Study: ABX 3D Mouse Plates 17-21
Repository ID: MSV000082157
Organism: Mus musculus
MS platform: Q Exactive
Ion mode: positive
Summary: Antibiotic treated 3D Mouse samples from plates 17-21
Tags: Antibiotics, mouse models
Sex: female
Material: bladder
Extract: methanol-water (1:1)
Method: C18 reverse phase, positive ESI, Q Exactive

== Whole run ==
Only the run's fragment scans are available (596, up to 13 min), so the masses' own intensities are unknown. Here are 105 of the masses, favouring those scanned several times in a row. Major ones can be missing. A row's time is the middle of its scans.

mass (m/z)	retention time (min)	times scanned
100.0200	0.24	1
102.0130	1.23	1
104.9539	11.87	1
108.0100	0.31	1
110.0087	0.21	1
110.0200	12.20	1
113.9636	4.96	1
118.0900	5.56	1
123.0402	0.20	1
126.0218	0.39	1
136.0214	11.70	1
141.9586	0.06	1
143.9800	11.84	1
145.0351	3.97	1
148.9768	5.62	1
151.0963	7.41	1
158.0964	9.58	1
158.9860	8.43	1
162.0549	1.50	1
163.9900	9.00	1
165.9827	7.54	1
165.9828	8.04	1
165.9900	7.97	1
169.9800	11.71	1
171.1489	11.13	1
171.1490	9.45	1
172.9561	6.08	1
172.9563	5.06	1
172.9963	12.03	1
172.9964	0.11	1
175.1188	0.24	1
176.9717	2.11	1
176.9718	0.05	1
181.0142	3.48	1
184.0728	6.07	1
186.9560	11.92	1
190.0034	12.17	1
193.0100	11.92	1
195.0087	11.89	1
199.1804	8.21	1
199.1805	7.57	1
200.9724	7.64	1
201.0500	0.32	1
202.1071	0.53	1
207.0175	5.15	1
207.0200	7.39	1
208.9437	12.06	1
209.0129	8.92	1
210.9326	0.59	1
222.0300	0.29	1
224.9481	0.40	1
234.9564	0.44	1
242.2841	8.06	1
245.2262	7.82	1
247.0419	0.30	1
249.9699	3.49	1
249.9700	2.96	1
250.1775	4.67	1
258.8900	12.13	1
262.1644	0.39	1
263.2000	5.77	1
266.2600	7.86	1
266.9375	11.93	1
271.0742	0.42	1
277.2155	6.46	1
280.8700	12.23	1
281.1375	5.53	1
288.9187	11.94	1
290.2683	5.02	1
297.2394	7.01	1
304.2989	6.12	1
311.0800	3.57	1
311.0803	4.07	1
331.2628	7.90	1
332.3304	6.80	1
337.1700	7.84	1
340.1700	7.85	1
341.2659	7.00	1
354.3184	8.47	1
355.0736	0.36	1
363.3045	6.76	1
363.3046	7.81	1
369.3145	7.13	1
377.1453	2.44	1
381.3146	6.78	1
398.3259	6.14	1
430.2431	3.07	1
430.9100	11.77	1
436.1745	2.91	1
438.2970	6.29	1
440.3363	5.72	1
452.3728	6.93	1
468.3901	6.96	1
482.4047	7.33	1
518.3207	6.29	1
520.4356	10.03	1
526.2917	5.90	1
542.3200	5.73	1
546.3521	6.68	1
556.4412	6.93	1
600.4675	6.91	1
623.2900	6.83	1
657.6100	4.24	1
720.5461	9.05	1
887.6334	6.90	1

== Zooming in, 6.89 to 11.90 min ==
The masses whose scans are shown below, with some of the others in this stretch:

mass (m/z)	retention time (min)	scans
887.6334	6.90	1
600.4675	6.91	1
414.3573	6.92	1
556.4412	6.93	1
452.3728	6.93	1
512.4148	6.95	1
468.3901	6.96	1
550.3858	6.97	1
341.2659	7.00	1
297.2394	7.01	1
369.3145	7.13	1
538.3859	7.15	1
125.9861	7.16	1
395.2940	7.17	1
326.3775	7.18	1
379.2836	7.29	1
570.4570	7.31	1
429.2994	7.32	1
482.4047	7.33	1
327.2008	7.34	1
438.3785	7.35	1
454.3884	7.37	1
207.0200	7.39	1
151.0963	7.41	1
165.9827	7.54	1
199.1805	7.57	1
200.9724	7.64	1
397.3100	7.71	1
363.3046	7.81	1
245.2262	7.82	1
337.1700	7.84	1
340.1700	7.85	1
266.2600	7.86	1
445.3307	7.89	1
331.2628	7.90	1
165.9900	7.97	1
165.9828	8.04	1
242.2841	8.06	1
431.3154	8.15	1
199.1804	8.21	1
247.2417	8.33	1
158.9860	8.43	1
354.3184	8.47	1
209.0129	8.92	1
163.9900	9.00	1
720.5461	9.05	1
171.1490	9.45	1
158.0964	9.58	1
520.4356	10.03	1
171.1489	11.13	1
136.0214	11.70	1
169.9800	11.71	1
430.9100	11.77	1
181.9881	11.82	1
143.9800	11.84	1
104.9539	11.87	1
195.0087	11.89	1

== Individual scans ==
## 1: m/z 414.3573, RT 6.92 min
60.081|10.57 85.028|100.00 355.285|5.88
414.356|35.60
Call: Lipid: CAR 17:0 (C24H47NO4, [M+H]+).
Peak assignments: 60.081 = C3H10N+ | 85.028 = C4H5O2+ | 355.285 = C21H39O4+ | 414.356 = C24H48NO4+ precursor

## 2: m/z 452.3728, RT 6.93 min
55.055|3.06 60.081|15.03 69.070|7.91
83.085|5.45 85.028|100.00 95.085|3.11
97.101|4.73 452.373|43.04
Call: Composition C27H50NO4+; not identified further. (p = 1.00). Likely class: Fatty Acyls.
Peak assignments: 60.081 = C3H10N+ | 69.070 = C5H9+ | 83.085 = C6H11+ | 85.028 = C4H5O2+ | 97.101 = C7H13+ | 452.373 = C27H50NO4+ precursor

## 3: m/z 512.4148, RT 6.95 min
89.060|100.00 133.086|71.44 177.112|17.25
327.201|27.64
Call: Likely formula C26H54O8 ([M+NH4]+, ion C26H58NO8+). (p = 0.96). Likely class: Organooxygen compounds.
Peak assignments: 89.060 = C4H9O2+ | 133.086 = C6H13O3+ | 177.112 = C8H17O4+ | 327.201 = C14H31O8+

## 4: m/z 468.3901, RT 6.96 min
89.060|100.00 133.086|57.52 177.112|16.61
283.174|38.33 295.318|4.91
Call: Likely formula C24H50O7 ([M+NH4]+, ion C24H54NO7+). (p = 0.90). Likely class: Organooxygen compounds.
Peak assignments: 283.174 = C12H27O7+
Possible structures for C24H50O7 [M+NH4]+ (probability): Hexaethylene glycol monododecyl ether, CCCCCCCCCCCCOCCOCCOCCOCCOCCOCCO (15%) | CCCCCCCCCCC(C)OCCOCCOCCOCCOCCOCCO (in silico) (5%) | CCCCCCCC(CCCC)OCCOCCOCCOCCOCCOCCO (4%) | other (76%)

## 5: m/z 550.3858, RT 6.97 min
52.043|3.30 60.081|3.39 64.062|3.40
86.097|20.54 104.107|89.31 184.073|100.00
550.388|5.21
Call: Lipid: LPC 20:1 (C28H56NO7P, [M+H]+).
Peak assignments: 86.097 = C5H12N+ | 104.107 = C5H14NO+ | 184.073 = C5H15NO4P+ | 550.388 = C28H57NO7P+ precursor

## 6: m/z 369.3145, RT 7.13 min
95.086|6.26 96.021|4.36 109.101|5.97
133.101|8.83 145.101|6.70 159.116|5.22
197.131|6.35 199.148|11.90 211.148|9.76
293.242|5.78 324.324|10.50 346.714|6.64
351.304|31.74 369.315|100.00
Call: Tentative composition C26H41O+. (p = 0.81). Likely class: Steroids and steroid derivatives.
Peak assignments: 95.086 = C7H11+ | 109.101 = C8H13+ | 133.101 = C10H13+ | 145.101 = C11H13+ | 159.116 = C12H15+ | 199.148 = C15H19+ | 211.148 = C16H19+ | 351.304 = C26H39+ | 369.315 = C26H41O+ precursor
Possible structures for C26H42O2 [M+H-H2O]+ (probability): CC(C)(O)CCCCC1CCC2C3=CC=C4CC(O)CCC4(C)C3CCC12C (11%) | CC(C)CCCC(O)C1CCC2C3=CC=C4CC(O)CCC4(C)C3CCC21C (4%) | CC(=O)CCCC(C)C1CCC2C3CC=C4CC(O)CCC4(C)C3CCC12C (4%) | other (81%)

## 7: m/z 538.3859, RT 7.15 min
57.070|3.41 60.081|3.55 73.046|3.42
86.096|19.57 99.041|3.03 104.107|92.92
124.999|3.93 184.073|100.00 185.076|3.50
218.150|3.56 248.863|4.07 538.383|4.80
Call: Level 3: LPC 19:0 | C27H56NO7P | [M+H]+. Branching and the place of the chain on the backbone are not determined.
Peak assignments: 86.096 = C5H12N+ | 104.107 = C5H14NO+ | 184.073 = C5H15NO4P+ | 538.383 = C27H57NO7P+ precursor

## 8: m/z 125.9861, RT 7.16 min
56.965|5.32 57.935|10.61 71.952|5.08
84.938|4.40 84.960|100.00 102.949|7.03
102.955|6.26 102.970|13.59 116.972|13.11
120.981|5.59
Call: Likely inorganic or metal-containing ion. (p = 0.80)

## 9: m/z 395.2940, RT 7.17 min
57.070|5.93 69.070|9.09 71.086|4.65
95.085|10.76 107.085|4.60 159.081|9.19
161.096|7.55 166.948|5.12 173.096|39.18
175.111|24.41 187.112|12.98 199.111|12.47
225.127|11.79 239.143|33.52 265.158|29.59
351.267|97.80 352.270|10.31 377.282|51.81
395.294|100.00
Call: Composition C27H39O2+; not identified further. (p = 1.00).
Peak assignments: 57.070 = C4H9+ | 69.070 = C5H9+ | 71.086 = C5H11+ | 95.085 = C7H11+ | 107.085 = C8H11+ | 159.081 = C11H11O+ | 161.096 = C11H13O+ | 173.096 = C12H13O+ | 175.111 = C12H15O+ | 187.112 = C13H15O+ | 199.111 = C14H15O+ | 225.127 = C16H17O+ | 239.143 = C17H19O+ | 265.158 = C19H21O+ | 351.267 = C25H35O+ | 377.282 = C27H37O+ | 395.294 = C27H39O2+ precursor

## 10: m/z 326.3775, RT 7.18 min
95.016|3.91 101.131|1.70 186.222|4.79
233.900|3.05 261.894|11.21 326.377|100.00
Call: Tentative composition C22H48N+.

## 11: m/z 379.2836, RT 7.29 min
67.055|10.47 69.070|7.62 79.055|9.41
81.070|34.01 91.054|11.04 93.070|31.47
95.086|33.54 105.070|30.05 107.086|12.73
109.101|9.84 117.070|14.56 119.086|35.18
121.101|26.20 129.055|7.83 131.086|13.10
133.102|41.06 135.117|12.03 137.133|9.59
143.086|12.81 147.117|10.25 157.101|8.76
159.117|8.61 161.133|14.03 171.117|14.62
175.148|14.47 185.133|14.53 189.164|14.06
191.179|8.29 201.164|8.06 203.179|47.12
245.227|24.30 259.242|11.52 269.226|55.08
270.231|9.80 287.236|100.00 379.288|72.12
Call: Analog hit: MG 18:3 | [M+H]+ | delta +26.0157 | +C2H2. Formula C23H38O4, [M+H]+. The scaffold is a hypothesis.
Peak assignments: 67.055 = C5H7+ | 69.070 = C5H9+ | 79.055 = C6H7+ | 81.070 = C6H9+ | 91.054 = C7H7+ | 93.070 = C7H9+ | 95.086 = C7H11+ | 105.070 = C8H9+ | 107.086 = C8H11+ | 109.101 = C8H13+ | 117.070 = C9H9+ | 119.086 = C9H11+ | 121.101 = C9H13+ | 131.086 = C10H11+ | 133.102 = C10H13+ | 135.117 = C10H15+ | 137.133 = C10H17+ | 143.086 = C11H11+ | 147.117 = C11H15+ | 157.101 = C12H13+ | 159.117 = C12H15+ | 161.133 = C12H17+ | 171.117 = C13H15+ | 175.148 = C13H19+ | 185.133 = C14H17+ | 189.164 = C14H21+ | 191.179 = C14H23+ | 201.164 = C15H21+ | 203.179 = C15H23+ | 259.242 = C19H31+ | 269.226 = C20H29+ | 287.236 = C20H31O+ | 379.288 = C23H39O4+ precursor

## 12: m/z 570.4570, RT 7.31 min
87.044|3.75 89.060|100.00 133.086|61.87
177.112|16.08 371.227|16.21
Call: Likely formula C29H60O9 ([M+NH4]+, ion C29H64NO9+). (p = 0.96).
Peak assignments: 89.060 = C4H9O2+ | 133.086 = C6H13O3+ | 177.112 = C8H17O4+ | 371.227 = C16H35O9+
Possible structures for C29H60O9 [M+NH4]+ (probability): CCCCCCCCCCCC(C)OCCOCCOCCOCCOCCOCCOCCOCCO (26%) | CCCCCCCCCCCCCOCCOCCOCCOCCOCCOCCOCCOCCO (14%) | CCCCCCCCCCC(CC)OCCOCCOCCOCCOCCOCCOCCOCCO (in silico) (4%) | CCCCCCC(CCCCCC)OCCOCCOCCOCCOCCOCCOCCOCCO (in silico) (3%) | other (53%)

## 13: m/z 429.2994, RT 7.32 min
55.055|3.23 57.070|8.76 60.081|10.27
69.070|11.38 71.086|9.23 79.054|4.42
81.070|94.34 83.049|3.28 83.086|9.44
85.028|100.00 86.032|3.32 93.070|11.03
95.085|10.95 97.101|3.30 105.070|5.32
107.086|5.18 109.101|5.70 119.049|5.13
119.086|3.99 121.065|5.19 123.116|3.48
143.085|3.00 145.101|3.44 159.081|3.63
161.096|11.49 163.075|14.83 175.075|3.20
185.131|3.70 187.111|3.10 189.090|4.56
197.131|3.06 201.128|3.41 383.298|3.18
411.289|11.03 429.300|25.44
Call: Composition C27H41O4+; not identified further. (p = 0.98).
Peak assignments: 57.070 = C4H9+ | 69.070 = C5H9+ | 71.086 = C5H11+ | 79.054 = C6H7+ | 81.070 = C6H9+ | 83.086 = C6H11+ | 85.028 = C4H5O2+ | 93.070 = C7H9+ | 95.085 = C7H11+ | 105.070 = C8H9+ | 107.086 = C8H11+ | 109.101 = C8H13+ | 119.049 = C8H7O+ | 121.065 = C8H9O+ | 161.096 = C11H13O+ | 163.075 = C10H11O2+ | 189.090 = C12H13O2+ | 411.289 = C27H39O3+ | 429.300 = C27H41O4+ precursor

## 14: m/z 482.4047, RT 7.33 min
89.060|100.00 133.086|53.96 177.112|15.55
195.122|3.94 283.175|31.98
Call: Likely formula C25H52O7 ([M+NH4]+, ion C25H56NO7+). (p = 0.93). Likely class: Organooxygen compounds.
Peak assignments: 283.175 = C12H27O7+
Possible structures for C25H52O7 [M+NH4]+ (probability): CCCCCCCCCCCCCOCCOCCOCCOCCOCCOCCO (28%) | CCCCCCCCCCCC(C)OCCOCCOCCOCCOCCOCCO (in silico) (6%) | other (66%)

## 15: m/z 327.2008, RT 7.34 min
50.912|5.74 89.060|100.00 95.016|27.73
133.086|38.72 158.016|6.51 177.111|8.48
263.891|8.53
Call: [M+H]+ of C14H30O8: heptaethylene glycol, OCCOCCOCCOCCOCCOCCOCCO. (p = 0.96).
Peak assignments: 89.060 = C4H9O2+ | 133.086 = C6H13O3+ | 177.111 = C8H17O4+
Possible structures for C14H30O8 [M+H]+ (probability): heptaethylene glycol, OCCOCCOCCOCCOCCOCCOCCO (96%) | other (4%)

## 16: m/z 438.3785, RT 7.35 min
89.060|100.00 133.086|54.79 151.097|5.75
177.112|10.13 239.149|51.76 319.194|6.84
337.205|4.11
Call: Likely formula C23H48O6 ([M+NH4]+, ion C23H52NO6+). (p = 0.97). Likely class: Organooxygen compounds.
Peak assignments: 151.097 = C6H15O4+ | 239.149 = C10H23O6+
Possible structures for C23H48O6 [M+NH4]+ (probability): 2-[2-[2-[2-(2-tridecoxyethoxy)ethoxy]ethoxy]ethoxy]ethanol, CCCCCCCCCCCCCOCCOCCOCCOCCOCCO (14%) | CCCCCCCCCCCC(C)OCCOCCOCCOCCOCCO (in silico) (9%) | CCCCCCCC(CCCCC)OCCOCCOCCOCCOCCO (3%) | other (74%)

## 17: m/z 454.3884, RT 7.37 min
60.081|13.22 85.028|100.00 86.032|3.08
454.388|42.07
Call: [M+H]+ of CAR 20:1, C27H51NO4 (rule-based lipid annotation). Double-bond position and branching are not determined.
Peak assignments: 60.081 = C3H10N+ | 85.028 = C4H5O2+ | 454.388 = C27H52NO4+ precursor

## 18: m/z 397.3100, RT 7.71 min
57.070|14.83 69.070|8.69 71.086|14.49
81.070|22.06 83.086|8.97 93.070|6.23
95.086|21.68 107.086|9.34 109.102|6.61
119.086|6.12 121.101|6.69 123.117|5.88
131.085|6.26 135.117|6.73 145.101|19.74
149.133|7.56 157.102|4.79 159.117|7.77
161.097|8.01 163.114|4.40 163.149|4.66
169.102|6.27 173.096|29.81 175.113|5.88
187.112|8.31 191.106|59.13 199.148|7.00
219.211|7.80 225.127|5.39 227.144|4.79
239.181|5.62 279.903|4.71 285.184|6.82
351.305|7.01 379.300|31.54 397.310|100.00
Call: Composition C27H41O2+; not identified further. (p = 1.00). Likely class: Steroids and steroid derivatives.
Peak assignments: 57.070 = C4H9+ | 69.070 = C5H9+ | 71.086 = C5H11+ | 81.070 = C6H9+ | 83.086 = C6H11+ | 93.070 = C7H9+ | 95.086 = C7H11+ | 107.086 = C8H11+ | 109.102 = C8H13+ | 119.086 = C9H11+ | 121.101 = C9H13+ | 123.117 = C9H15+ | 131.085 = C10H11+ | 135.117 = C10H15+ | 145.101 = C11H13+ | 149.133 = C11H17+ | 157.102 = C12H13+ | 159.117 = C12H15+ | 161.097 = C11H13O+ | 163.149 = C12H19+ | 169.102 = C13H13+ | 173.096 = C12H13O+ | 187.112 = C13H15O+ | 191.106 = C12H15O2+ | 199.148 = C15H19+ | 219.211 = C16H27+ | 225.127 = C16H17O+ | 227.144 = C16H19O+ | 285.184 = C19H25O2+ | 351.305 = C26H39+ | 379.300 = C27H39O+ | 397.310 = C27H41O2+ precursor

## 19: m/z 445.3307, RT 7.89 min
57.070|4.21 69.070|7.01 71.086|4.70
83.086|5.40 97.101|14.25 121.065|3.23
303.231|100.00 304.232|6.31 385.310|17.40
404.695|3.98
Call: Tentative composition C28H45O4+. (p = 0.66).
Peak assignments: 57.070 = C4H9+ | 69.070 = C5H9+ | 71.086 = C5H11+ | 83.086 = C6H11+ | 97.101 = C7H13+ | 303.231 = C20H31O2+ | 385.310 = C26H41O2+

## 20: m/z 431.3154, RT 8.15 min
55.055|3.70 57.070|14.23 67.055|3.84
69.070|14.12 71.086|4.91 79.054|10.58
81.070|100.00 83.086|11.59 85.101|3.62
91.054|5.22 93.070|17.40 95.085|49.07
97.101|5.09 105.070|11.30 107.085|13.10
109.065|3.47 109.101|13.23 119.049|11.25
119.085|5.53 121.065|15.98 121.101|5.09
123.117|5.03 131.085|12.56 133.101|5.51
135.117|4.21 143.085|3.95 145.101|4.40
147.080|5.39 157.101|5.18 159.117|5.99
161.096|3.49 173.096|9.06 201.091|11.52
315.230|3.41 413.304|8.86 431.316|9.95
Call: Tentative composition C27H43O4+. (p = 0.89).
Peak assignments: 57.070 = C4H9+ | 69.070 = C5H9+ | 71.086 = C5H11+ | 79.054 = C6H7+ | 81.070 = C6H9+ | 83.086 = C6H11+ | 91.054 = C7H7+ | 93.070 = C7H9+ | 95.085 = C7H11+ | 97.101 = C7H13+ | 105.070 = C8H9+ | 107.085 = C8H11+ | 109.101 = C8H13+ | 119.049 = C8H7O+ | 119.085 = C9H11+ | 121.065 = C8H9O+ | 121.101 = C9H13+ | 123.117 = C9H15+ | 131.085 = C10H11+ | 133.101 = C10H13+ | 135.117 = C10H15+ | 145.101 = C11H13+ | 147.080 = C10H11O+ | 157.101 = C12H13+ | 159.117 = C12H15+ | 173.096 = C12H13O+ | 201.091 = C13H13O2+ | 413.304 = C27H41O3+ | 431.316 = C27H43O4+ precursor

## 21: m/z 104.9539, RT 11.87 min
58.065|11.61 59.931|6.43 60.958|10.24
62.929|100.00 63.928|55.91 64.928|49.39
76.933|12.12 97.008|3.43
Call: Likely inorganic or metal-containing ion. (p = 0.80)

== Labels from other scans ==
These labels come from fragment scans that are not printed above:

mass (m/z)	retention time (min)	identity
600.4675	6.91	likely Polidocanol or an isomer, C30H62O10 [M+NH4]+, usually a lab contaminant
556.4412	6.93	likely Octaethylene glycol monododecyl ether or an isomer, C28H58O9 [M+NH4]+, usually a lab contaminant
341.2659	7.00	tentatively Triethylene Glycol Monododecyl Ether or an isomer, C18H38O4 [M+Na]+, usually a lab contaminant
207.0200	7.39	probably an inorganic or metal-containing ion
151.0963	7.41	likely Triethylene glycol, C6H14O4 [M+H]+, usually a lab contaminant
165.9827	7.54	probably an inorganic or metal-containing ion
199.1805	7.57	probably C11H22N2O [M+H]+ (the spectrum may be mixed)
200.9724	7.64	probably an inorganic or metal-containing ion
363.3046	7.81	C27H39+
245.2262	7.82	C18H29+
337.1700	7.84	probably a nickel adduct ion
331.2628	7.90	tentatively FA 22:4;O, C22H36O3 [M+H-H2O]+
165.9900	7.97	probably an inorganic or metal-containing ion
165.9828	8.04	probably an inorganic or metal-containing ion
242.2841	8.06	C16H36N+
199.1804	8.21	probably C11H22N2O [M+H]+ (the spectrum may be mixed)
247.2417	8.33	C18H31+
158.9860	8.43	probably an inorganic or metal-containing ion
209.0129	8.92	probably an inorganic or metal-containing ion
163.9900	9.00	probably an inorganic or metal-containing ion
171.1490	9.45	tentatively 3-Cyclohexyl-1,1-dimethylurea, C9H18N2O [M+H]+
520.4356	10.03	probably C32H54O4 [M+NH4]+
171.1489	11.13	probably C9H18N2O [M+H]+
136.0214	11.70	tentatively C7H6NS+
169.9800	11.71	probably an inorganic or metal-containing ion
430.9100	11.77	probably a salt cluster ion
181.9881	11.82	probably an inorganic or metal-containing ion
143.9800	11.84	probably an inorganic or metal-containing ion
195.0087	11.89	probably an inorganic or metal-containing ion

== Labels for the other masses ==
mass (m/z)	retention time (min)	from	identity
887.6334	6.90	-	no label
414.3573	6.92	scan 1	CAR 17:0, C24H47NO4 [M+H]+
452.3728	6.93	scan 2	C27H50NO4+
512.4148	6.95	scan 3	probably C26H54O8 [M+NH4]+, in a PEG-type series, so probably a contaminant
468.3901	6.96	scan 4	probably C24H50O7 [M+NH4]+, in a PEG-type series, so probably a contaminant
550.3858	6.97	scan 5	LPC 20:1, C28H56NO7P [M+H]+
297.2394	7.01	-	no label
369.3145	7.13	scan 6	tentatively C26H41O+
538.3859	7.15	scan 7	LPC 19:0, C27H56NO7P [M+H]+
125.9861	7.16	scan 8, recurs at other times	probably an inorganic or metal-containing ion (perhaps background, or a peak's tail)
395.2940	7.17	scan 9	C27H39O2+
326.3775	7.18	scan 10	tentatively C22H48N+
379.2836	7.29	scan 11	probably C23H38O4 [M+H]+
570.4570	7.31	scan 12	probably C29H60O9 [M+NH4]+
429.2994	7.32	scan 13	C27H41O4+
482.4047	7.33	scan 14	probably C25H52O7 [M+NH4]+
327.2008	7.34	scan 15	heptaethylene glycol, C14H30O8 [M+H]+, usually a lab contaminant
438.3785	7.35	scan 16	probably C23H48O6 [M+NH4]+
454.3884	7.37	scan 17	CAR 20:1, C27H51NO4 [M+H]+
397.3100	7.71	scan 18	C27H41O2+
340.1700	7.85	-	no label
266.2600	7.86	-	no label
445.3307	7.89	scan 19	tentatively C28H45O4+
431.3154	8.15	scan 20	tentatively C27H43O4+
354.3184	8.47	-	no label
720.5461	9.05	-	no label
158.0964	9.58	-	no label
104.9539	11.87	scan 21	probably an inorganic or metal-containing ion